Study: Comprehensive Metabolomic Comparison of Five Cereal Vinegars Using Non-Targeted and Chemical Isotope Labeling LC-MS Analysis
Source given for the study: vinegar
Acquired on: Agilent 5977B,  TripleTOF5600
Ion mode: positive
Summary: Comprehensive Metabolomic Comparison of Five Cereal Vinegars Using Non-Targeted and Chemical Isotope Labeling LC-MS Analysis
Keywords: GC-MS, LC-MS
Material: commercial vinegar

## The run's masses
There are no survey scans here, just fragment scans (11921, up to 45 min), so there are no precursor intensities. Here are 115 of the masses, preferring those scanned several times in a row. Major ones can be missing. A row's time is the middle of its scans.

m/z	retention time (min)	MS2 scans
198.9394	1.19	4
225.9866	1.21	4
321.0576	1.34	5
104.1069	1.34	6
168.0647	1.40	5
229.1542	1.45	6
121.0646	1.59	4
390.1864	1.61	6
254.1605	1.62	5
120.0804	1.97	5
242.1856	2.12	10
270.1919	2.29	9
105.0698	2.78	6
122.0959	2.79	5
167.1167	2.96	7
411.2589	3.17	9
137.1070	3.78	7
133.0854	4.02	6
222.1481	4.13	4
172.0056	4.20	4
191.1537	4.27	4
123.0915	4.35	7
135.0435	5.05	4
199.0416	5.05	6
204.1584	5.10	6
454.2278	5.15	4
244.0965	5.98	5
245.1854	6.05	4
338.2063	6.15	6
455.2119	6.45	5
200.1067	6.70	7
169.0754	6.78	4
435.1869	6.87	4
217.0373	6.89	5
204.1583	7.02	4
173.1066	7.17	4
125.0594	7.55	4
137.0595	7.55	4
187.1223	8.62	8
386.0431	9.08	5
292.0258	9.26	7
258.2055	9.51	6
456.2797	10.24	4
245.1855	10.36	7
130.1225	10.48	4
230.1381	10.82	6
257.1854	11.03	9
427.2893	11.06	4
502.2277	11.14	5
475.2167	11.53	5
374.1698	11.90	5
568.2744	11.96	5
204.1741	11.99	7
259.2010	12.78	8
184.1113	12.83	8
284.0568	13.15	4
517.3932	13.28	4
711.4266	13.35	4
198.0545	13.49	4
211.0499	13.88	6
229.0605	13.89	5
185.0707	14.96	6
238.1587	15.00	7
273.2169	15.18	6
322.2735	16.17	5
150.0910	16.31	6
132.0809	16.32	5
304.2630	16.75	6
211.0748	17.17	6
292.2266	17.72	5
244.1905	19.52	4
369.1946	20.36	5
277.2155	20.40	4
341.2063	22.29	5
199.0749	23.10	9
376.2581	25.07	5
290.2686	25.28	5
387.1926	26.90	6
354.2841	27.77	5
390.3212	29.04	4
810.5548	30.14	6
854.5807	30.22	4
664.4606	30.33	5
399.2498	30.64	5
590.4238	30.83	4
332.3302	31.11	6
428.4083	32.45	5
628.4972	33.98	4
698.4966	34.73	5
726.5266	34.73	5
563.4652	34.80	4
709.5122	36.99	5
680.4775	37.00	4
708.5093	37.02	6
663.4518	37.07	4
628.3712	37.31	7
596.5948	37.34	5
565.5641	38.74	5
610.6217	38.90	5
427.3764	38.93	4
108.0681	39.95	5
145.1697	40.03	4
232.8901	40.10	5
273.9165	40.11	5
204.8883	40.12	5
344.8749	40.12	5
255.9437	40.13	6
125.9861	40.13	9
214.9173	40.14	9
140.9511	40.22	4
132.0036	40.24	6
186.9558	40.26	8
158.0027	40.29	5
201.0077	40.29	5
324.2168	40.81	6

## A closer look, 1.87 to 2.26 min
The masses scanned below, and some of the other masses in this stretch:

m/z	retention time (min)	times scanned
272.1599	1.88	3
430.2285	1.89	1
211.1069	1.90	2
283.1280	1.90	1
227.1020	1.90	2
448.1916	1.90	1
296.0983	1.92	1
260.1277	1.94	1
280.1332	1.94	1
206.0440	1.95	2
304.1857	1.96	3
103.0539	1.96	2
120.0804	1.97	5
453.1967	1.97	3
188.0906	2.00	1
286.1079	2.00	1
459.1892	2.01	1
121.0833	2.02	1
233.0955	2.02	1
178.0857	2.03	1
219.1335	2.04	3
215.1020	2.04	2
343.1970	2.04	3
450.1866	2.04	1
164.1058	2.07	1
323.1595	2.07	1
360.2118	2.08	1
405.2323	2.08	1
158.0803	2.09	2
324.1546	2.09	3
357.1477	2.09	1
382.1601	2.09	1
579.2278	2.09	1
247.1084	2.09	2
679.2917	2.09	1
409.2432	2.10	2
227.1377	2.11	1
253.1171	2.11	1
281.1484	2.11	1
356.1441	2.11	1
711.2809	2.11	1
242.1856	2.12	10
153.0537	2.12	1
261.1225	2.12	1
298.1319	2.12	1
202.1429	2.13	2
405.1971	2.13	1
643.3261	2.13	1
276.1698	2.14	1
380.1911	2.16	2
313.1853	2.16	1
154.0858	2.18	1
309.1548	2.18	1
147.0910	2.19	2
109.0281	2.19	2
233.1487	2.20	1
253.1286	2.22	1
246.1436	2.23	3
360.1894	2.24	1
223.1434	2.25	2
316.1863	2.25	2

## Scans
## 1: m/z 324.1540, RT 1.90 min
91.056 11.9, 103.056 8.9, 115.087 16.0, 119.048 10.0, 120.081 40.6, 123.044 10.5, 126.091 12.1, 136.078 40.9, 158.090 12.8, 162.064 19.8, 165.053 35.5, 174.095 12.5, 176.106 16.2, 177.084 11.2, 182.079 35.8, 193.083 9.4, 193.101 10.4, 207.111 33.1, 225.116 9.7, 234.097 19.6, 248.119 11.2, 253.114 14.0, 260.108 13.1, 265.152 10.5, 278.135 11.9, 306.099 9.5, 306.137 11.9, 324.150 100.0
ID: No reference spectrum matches. No formula scored well. Low-mass fragments fit 120.081 C8H10N+, 115.087 C5H11N2O+.

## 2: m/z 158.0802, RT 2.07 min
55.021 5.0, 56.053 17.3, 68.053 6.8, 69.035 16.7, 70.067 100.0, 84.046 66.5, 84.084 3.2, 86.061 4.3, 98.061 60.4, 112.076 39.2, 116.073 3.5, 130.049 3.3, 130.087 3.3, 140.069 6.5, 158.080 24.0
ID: Ion formula C7H12NO3+; adduct and structure open. This scan alone may not settle the call.

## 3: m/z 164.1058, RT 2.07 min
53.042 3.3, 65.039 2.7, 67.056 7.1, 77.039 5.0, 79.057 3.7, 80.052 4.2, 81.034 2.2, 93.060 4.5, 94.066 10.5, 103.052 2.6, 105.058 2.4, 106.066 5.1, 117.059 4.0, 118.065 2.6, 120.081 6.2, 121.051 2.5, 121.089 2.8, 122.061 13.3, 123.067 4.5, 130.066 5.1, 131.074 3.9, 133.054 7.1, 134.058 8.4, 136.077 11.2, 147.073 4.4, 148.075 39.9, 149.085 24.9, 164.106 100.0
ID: Likely formula C10H13NO ([M+H]+, ion C10H14NO+).

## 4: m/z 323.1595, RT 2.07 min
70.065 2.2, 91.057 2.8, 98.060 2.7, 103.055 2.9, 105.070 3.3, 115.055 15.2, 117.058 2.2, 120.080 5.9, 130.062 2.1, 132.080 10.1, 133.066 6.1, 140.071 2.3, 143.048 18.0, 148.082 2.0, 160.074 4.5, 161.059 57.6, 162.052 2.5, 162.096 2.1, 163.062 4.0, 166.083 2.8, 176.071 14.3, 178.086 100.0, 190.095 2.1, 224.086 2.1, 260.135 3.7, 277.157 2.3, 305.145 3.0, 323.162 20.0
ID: Peaks explained: 178.086 C10H12NO2+, 161.059 C10H9O2+. Best formula C16H22N2O5 as [M+H]+; not identified further.

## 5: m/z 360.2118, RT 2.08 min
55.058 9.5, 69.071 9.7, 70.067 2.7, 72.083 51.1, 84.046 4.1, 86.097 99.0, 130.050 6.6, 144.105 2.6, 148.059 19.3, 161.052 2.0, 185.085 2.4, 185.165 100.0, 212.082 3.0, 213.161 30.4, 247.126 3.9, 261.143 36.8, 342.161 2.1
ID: Assigned ions: 185.165 C10H21N2O+, 86.097 C5H12N+. Likely formula C16H29N3O6 ([M+H]+, ion C16H30N3O6+). Likely class: Polypeptides.
Structure candidates for C16H29N3O6 [M+H]+, most likely first: 48% Ile-Val-Glu, CCC(C)C(N)C(=O)NC(C(=O)NC(CCC(=O)O)C(=O)O)C(C)C; 6% Leu-Val-Glu, CC(C)CC(N)C(=O)NC(C(=O)NC(CCC(=O)O)C(=O)O)C(C)C; 4% Val-Ile-Glu, CCC(C)C(NC(=O)C(N)C(C)C)C(=O)NC(CCC(=O)O)C(=O)O; 42% something else

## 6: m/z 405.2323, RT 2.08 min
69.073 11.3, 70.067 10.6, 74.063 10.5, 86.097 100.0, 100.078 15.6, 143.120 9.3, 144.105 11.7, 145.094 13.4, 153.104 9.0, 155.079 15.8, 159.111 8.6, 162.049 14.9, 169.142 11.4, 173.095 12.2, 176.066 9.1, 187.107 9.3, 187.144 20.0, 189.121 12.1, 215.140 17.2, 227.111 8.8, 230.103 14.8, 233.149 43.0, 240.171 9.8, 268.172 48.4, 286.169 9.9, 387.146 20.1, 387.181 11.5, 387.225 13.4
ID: Assigned product ions: 233.149 C10H21N2O4+, 215.140 C10H19N2O3+, 187.144 C9H19N2O2+, 86.097 C5H12N+. Ion formula probably C17H33N4O7+.

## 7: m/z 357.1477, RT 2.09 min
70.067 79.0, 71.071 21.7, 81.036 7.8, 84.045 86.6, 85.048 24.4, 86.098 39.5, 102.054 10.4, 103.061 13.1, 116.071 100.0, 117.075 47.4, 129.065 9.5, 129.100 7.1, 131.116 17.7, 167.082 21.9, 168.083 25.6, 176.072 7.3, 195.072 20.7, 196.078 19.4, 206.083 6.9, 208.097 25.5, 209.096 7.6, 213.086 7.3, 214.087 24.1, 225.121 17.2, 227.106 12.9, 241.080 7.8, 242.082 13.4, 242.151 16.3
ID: Ion formula C15H22N3O7+; adduct and structure open. The selected precursor is its M+1 isotope peak.

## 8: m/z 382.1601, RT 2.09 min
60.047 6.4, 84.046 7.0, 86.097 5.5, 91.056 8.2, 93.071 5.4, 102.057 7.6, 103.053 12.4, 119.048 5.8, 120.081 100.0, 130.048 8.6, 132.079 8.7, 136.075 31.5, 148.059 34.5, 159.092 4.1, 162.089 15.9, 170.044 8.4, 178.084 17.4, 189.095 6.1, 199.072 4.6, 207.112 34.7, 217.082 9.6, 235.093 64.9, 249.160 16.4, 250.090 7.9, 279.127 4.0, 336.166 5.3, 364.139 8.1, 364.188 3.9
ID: Fragments: 235.093 C8H15N2O6+, 207.112 C11H15N2O2+, 120.081 C8H10N+. Tentatively Phe-Ser-Glu, NC(Cc1ccccc1)C(=O)NC(CO)C(=O)NC(CCC(=O)O)C(=O)O or a related isomer (C17H23N3O7, [M+H]+).
Structure candidates for C17H23N3O7 [M+H]+, most likely first: 21% Phe-Ser-Glu, NC(Cc1ccccc1)C(=O)NC(CO)C(=O)NC(CCC(=O)O)C(=O)O; 79% something else

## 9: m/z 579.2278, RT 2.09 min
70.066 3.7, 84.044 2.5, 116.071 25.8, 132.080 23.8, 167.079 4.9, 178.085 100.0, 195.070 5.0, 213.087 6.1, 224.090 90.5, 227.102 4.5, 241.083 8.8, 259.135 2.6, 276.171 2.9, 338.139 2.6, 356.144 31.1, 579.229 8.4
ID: Formula only (level 4): C33H33F3N2O2S, [M+H]+.

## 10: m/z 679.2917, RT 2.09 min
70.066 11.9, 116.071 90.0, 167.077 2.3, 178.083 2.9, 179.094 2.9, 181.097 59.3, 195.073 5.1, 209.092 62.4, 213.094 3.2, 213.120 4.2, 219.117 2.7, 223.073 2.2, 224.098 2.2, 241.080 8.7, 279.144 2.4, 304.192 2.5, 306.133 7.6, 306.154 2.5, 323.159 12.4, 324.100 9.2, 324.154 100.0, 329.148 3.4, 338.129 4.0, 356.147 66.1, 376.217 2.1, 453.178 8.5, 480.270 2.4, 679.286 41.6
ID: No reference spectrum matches. No formula scored well. Low-mass fragments fit 116.071 C5H10NO2+, 70.066 C4H8N+.

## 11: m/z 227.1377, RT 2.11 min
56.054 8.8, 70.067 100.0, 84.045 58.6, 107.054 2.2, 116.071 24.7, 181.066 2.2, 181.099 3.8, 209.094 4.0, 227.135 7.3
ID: Ion formula probably C11H19N2O3+. This ion alone may not settle the call. Much of the strong signal is not assigned to this ion.

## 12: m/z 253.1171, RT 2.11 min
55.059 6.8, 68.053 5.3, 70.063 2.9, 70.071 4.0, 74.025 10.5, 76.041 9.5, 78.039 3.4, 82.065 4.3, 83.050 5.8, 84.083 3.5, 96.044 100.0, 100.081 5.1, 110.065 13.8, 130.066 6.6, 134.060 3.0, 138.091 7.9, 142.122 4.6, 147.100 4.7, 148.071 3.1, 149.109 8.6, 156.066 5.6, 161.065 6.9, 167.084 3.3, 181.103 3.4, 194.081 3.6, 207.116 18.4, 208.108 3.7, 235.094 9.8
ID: Likely formula C12H16N2O4 ([M+H]+, ion C12H17N2O4+).

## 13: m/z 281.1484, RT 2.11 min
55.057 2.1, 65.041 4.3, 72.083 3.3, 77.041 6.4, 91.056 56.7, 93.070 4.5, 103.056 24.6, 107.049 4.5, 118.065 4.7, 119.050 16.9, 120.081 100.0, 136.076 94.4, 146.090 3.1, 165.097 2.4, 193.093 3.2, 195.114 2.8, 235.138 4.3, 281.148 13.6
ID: Likely formula C14H20N2O4 ([M+H]+, ion C14H21N2O4+). Likely class: Carboxylic acids and derivatives.

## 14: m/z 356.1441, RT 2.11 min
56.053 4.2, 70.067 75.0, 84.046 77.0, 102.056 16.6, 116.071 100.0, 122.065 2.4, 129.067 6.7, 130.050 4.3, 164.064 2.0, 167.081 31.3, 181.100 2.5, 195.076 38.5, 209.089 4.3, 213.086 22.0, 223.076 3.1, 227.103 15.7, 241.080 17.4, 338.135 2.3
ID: Assigned product ions: 227.103 C10H15N2O4+, 213.086 C9H13N2O4+, 195.076 C9H11N2O3+, 167.081 C8H11N2O2+, 116.071 C5H10NO2+, 102.056 C4H8NO2+. Likely formula C15H21N3O7 ([M+H]+, ion C15H22N3O7+).
Structure candidates, most likely first: 18% Glu-Glu-Pro, NC(CCC(=O)O)C(=O)NC(CCC(=O)O)C(=O)N1CCCC1C(=O)O as [M+H-H2O]+; 13% O=C(O)CCC(NC(=O)C1CCC(=O)N1)C(=O)N1CCCC1C(=O)O as [M+H]+ (in silico); 69% something else

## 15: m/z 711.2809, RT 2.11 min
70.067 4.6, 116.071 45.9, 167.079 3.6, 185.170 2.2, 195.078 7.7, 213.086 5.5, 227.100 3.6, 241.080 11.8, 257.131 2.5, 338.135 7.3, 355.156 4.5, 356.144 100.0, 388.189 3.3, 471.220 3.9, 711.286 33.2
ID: Elutes with scan 14, and the two masses fit one molecule, C15H21N3O7, as [M+H]+ there and [2M+H]+ here. The ion is then C30H43N6O14+.

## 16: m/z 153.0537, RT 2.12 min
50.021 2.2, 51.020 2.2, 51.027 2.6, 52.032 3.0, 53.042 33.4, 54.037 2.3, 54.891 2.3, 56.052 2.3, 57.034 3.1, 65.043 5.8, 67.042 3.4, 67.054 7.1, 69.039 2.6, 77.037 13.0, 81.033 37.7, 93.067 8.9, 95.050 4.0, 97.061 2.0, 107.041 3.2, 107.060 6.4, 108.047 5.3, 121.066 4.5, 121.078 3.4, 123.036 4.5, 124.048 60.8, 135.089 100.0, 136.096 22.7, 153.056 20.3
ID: Likely formula C8H8O3 ([M+H]+, ion C8H9O3+). Much of the strong signal is not assigned to this ion.

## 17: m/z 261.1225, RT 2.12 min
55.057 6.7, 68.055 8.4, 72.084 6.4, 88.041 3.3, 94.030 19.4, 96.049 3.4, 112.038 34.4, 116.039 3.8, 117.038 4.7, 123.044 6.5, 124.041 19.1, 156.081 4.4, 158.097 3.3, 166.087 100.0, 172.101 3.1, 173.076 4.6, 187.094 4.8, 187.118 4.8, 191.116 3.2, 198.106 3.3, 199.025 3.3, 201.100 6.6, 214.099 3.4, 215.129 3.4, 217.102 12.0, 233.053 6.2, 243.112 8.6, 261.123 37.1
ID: Fragment formulas: 243.112 C14H15N2O2+, 166.087 C9H12NO2+, 112.038 C5H6NO2+. Likely formula C14H16N2O3 ([M+H]+, ion C14H17N2O3+).

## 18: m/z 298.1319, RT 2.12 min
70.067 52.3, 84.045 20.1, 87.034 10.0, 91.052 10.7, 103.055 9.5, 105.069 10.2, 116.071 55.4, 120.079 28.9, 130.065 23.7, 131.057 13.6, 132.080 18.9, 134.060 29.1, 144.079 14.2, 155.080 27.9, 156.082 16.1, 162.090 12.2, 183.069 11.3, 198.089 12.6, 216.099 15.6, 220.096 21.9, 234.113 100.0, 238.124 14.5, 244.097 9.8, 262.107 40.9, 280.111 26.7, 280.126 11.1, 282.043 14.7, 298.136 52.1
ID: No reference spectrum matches. No formula scored well. Low-mass fragments fit 130.065 C9H8N+, 116.071 C5H10NO2+, 103.055 C8H7+, 84.045 C4H6NO+.

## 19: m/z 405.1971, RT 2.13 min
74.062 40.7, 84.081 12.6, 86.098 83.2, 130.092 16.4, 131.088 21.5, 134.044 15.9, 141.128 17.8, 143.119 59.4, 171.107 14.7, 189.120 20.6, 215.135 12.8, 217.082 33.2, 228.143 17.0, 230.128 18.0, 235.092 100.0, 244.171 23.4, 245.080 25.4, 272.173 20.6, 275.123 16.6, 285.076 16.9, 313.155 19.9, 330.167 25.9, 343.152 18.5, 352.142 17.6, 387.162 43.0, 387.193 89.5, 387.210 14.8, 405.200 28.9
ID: Ion formula probably C16H29N4O8+.

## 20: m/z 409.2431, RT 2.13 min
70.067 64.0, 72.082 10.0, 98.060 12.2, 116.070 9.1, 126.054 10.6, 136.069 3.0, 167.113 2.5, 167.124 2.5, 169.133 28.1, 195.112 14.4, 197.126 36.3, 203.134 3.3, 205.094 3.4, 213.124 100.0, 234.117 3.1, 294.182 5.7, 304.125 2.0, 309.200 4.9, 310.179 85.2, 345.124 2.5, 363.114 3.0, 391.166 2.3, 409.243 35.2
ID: Peaks explained: 213.124 C10H17N2O3+, 169.133 C9H17N2O+. Likely formula C20H32N4O5 ([M+H]+, ion C20H33N4O5+). Likely class: Polypeptides.
Structure candidates for C20H32N4O5 [M+H]+, most likely first: 22% CC(C)C(N)C(=O)N1CCCC1C(=O)N1CCCC1C(=O)N1CCCC1C(=O)O (in silico); 78% something else

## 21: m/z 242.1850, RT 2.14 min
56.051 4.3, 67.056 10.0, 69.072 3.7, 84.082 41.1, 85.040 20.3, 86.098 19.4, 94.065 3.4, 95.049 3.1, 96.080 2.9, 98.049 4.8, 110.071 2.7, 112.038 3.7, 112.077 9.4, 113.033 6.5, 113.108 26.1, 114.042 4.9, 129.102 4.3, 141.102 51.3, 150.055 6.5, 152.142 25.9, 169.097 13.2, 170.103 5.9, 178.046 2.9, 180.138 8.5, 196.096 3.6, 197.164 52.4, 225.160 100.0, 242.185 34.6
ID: Likely formula C12H23N3O2 ([M+H]+, ion C12H24N3O2+).
Structure candidates for C12H23N3O2 [M+H]+, most likely first: 40% 3-(4-aminobutyl)-6-(2-methylpropyl)piperazine-2,5-dione, CC(C)CC1NC(=O)C(CCCCN)NC1=O; 10% 3-(4-aminobutyl)-6-[(2S)-butan-2-yl]piperazine-2,5-dione, CCC(C)C1NC(=O)C(CCCCN)NC1=O (in silico); 50% something else

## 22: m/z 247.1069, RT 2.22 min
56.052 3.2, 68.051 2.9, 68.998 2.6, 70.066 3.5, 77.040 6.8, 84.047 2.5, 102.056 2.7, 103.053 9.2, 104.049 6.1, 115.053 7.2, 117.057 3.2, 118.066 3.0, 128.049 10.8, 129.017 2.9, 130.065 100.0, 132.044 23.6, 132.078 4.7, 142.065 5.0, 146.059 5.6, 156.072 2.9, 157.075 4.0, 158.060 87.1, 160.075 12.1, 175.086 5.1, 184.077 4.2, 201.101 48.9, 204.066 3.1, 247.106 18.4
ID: Fragments: 160.075 C10H10NO+, 158.060 C10H8NO+, 132.044 C8H6NO+, 130.065 C9H8N+, 128.049 C9H6N+, 103.053 C8H7+. Likely formula C13H14N2O3 ([M+H]+, ion C13H15N2O3+). Likely class: Carboxylic acids and derivatives.
Structure candidates for C13H14N2O3 [M+H]+, most likely first: 10% CC1NC(C(=O)O)CC12C(=O)Nc1ccccc12 (in silico); 3% CC1NC(C)C2(OC1=O)C(=O)Nc1ccccc12 (in silico); 87% something else

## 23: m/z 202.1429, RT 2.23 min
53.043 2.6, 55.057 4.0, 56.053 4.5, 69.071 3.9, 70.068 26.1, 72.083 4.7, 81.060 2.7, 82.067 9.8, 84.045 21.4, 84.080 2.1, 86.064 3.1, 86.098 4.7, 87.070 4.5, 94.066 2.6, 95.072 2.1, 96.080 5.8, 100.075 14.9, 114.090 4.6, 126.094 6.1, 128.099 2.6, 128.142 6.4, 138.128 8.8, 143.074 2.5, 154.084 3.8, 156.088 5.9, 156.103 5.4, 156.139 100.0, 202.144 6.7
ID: Ion formula probably C10H20NO3+. This spectrum alone may not be enough to confirm it.
Structure candidates for C10H19NO3 [M+H]+, most likely first: 12% CC(=O)C(C)NC(CC(C)C)C(=O)O (in silico); 5% 4-methyl-2-(2-oxobutylamino)pentanoic acid, CCC(=O)CNC(CC(C)C)C(=O)O; 83% something else

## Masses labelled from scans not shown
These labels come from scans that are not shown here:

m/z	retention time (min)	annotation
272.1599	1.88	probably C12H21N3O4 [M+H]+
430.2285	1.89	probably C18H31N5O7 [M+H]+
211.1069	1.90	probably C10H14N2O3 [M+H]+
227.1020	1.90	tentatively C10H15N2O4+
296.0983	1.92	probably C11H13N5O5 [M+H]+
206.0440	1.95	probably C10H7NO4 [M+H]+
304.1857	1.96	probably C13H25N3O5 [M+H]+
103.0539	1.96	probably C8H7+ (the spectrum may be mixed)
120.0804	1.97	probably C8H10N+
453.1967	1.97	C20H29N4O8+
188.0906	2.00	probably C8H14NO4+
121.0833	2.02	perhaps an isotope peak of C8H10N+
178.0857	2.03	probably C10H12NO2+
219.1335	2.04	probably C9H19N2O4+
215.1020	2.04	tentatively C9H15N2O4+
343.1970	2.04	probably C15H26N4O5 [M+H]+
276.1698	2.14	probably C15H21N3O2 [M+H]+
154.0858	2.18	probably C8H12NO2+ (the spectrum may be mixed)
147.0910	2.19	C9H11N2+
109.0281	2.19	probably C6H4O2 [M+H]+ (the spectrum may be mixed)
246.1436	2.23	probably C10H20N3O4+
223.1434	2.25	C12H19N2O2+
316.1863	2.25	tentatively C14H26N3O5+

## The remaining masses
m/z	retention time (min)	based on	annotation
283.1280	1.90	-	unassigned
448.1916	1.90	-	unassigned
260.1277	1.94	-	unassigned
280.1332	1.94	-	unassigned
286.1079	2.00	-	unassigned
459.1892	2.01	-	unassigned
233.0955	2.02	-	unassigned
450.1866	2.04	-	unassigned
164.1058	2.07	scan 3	probably C10H13NO [M+H]+
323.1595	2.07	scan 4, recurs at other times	probably C16H22N2O5 [M+H]+ (perhaps background, or a peak's tail)
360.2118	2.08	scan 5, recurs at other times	probably C16H29N3O6 [M+H]+ (perhaps background, or a peak's tail)
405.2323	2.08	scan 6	tentatively C17H33N4O7+
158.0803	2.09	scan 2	probably C7H12NO3+
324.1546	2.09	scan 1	unassigned
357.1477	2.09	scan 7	perhaps an isotope peak of C15H22N3O7+
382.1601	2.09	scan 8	tentatively Phe-Ser-Glu or an isomer, C17H23N3O7 [M+H]+
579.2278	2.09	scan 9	probably C33H33F3N2O2S [M+H]+
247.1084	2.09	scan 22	probably C13H14N2O3 [M+H]+
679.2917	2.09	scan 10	unassigned
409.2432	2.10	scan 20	probably C20H32N4O5 [M+H]+
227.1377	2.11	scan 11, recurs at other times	tentatively C11H19N2O3+ (the spectrum may be mixed) (perhaps background, or a peak's tail)
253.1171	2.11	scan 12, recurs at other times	probably C12H16N2O4 [M+H]+ (perhaps background, or a peak's tail)
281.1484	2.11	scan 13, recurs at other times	probably C14H20N2O4 [M+H]+ (perhaps background, or a peak's tail)
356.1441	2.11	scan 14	probably C15H21N3O7 [M+H]+
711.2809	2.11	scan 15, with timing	probably [2M+H]+ of the molecule that gives 356.1441 (C15H21N3O7)
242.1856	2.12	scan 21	probably C12H23N3O2 [M+H]+
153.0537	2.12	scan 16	probably C8H8O3 [M+H]+ (the spectrum may be mixed)
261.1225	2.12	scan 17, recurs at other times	probably C14H16N2O3 [M+H]+ (perhaps background, or a peak's tail)
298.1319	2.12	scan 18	unassigned
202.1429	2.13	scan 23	tentatively C10H20NO3+
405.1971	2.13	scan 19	tentatively C16H29N4O8+
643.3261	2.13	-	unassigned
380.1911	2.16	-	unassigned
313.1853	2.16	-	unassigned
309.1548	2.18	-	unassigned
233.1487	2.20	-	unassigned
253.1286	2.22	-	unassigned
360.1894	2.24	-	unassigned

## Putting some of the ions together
- At 2.11 min, 2 masses probably come from one molecule, C15H21N3O7: 356.1441 [M+H]+ and 711.2809 [2M+H]+.